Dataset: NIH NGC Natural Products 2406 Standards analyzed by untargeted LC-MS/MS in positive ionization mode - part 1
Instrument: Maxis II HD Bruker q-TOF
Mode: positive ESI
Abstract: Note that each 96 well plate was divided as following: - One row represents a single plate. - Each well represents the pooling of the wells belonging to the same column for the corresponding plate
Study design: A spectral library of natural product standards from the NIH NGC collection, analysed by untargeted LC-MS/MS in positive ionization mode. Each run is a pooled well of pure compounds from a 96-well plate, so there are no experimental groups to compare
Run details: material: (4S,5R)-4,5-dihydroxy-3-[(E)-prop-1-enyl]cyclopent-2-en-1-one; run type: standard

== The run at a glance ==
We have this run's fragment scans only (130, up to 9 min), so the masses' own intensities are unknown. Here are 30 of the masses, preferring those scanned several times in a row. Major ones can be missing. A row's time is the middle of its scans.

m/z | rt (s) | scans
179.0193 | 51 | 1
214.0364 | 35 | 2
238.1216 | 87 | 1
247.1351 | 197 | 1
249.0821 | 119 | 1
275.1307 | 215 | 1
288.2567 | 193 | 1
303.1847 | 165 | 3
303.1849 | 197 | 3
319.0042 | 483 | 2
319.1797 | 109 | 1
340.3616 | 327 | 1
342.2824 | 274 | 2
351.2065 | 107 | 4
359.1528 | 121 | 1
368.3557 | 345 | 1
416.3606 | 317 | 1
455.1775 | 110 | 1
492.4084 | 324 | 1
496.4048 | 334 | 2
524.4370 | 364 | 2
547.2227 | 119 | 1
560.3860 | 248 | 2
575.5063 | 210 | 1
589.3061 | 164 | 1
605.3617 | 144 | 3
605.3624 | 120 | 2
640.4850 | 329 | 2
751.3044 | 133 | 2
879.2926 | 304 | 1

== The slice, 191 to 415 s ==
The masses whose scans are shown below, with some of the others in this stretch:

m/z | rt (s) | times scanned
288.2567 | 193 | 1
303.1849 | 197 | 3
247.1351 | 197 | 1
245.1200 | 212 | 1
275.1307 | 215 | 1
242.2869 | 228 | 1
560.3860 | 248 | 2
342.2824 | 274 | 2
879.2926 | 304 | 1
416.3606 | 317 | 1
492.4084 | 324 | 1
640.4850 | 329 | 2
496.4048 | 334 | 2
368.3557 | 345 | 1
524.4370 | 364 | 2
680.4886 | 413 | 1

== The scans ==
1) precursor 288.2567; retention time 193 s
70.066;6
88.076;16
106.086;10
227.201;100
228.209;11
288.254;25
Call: [M+H]+ of C16H33NO3; a weak lead is Lauryl diethanolamide, CCCCCCCCCCCC(=O)N(CCO)CCO or something close to it. Class: Fatty Acyls.
Peak assignments:
288.254 C16H34NO3+ (precursor)
227.201 C14H27O2+ (loss of C2H7NO)
106.086 C4H12NO2+
88.076 C4H10NO+
70.066 C4H8N+

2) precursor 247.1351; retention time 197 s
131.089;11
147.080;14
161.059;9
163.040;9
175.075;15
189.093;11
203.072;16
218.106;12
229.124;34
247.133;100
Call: Tentative composition C15H19O3+.
Peak assignments:
247.133 C15H19O3+ (precursor)
229.124 C15H17O2+ (loss of H2O)
203.072 C12H11O3+ (loss of C3H8)
189.093 C12H13O2+ (loss of C3H6O)
175.075 C11H11O2+ (loss of C4H8O)
163.040 C9H7O3+ (loss of C6H12)
161.059 C10H9O2+ (loss of C5H10O)
147.080 C10H11O+

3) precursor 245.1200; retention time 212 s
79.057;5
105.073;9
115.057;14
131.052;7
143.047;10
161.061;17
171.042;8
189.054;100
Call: Tentative composition C15H17O3+.
Candidates for C15H16O3 [M+H]+, with the chance of each:
0.28 Osthole, COc1ccc2ccc(=O)oc2c1CC=C(C)C
0.72 not listed
Peak assignments:
189.054 C11H9O3+ (loss of C4H8)
171.042 C11H7O2+ (loss of C4H10O)
161.061 C10H9O2+ (loss of C5H8O)
143.047 C10H7O+

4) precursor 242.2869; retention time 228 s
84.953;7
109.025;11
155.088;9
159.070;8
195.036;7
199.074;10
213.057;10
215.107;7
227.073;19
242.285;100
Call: Tentative composition C16H36N+. A better scan would help confirm this.

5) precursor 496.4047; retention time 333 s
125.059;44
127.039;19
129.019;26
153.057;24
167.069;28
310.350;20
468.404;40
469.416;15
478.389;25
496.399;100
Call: Tentative composition C29H54NO5+.
Peak assignments:
496.399 C29H54NO5+ (precursor)
478.389 C29H52NO4+ (loss of H2O)
468.404 C28H54NO4+ (loss of CO)
310.350 C21H44N+
167.069 C9H11O3+
129.019 C5H5O4+
127.039 C6H7O3+
125.059 C7H9O2+

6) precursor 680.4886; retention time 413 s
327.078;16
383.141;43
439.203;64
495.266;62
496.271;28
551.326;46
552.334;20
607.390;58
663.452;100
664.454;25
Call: Likely Tris(2,4-di-tert-butylphenyl)phosphate, CC(C)(C)c1ccc(OP(=O)(Oc2ccc(C(C)(C)C)cc2C(C)(C)C)Oc2ccc(C(C)(C)C)cc2C(C)(C)C)c(C(C)(C)C)c1 (C42H63O4P, [M+NH4]+). Class: Organic phosphoric acids and derivatives.
Candidates for C42H63O4P [M+NH4]+, with the chance of each:
0.83 Tris(2,4-di-tert-butylphenyl)phosphate, CC(C)(C)c1ccc(OP(=O)(Oc2ccc(C(C)(C)C)cc2C(C)(C)C)Oc2ccc(C(C)(C)C)cc2C(C)(C)C)c(C(C)(C)C)c1
0.17 not listed
Peak assignments:
663.452 C42H64O4P+ (loss of NH3)
607.390 C38H56O4P+ (loss of C4H11N)
551.326 C34H48O4P+
495.266 C30H40O4P+
439.203 C26H32O4P+
383.141 C22H24O4P+

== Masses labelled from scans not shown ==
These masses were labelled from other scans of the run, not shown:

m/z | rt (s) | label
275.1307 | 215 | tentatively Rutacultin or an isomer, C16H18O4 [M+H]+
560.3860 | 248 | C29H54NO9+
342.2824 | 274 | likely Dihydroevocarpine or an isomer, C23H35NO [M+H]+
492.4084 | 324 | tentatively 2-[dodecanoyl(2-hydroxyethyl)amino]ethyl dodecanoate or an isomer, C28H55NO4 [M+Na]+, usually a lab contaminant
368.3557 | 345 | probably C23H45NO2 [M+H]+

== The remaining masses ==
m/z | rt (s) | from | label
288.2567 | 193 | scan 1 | tentatively Lauryl diethanolamide or an isomer, C16H33NO3 [M+H]+, usually a lab contaminant
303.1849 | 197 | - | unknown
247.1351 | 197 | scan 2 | tentatively C15H19O3+
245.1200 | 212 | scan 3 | tentatively C15H17O3+
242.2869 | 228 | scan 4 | tentatively C16H36N+
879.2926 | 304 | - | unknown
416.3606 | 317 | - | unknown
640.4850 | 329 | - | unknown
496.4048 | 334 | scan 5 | tentatively C29H54NO5+
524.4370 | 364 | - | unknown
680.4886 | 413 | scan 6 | likely Tris(2,4-di-tert-butylphenyl)phosphate, C42H63O4P [M+NH4]+, usually a lab contaminant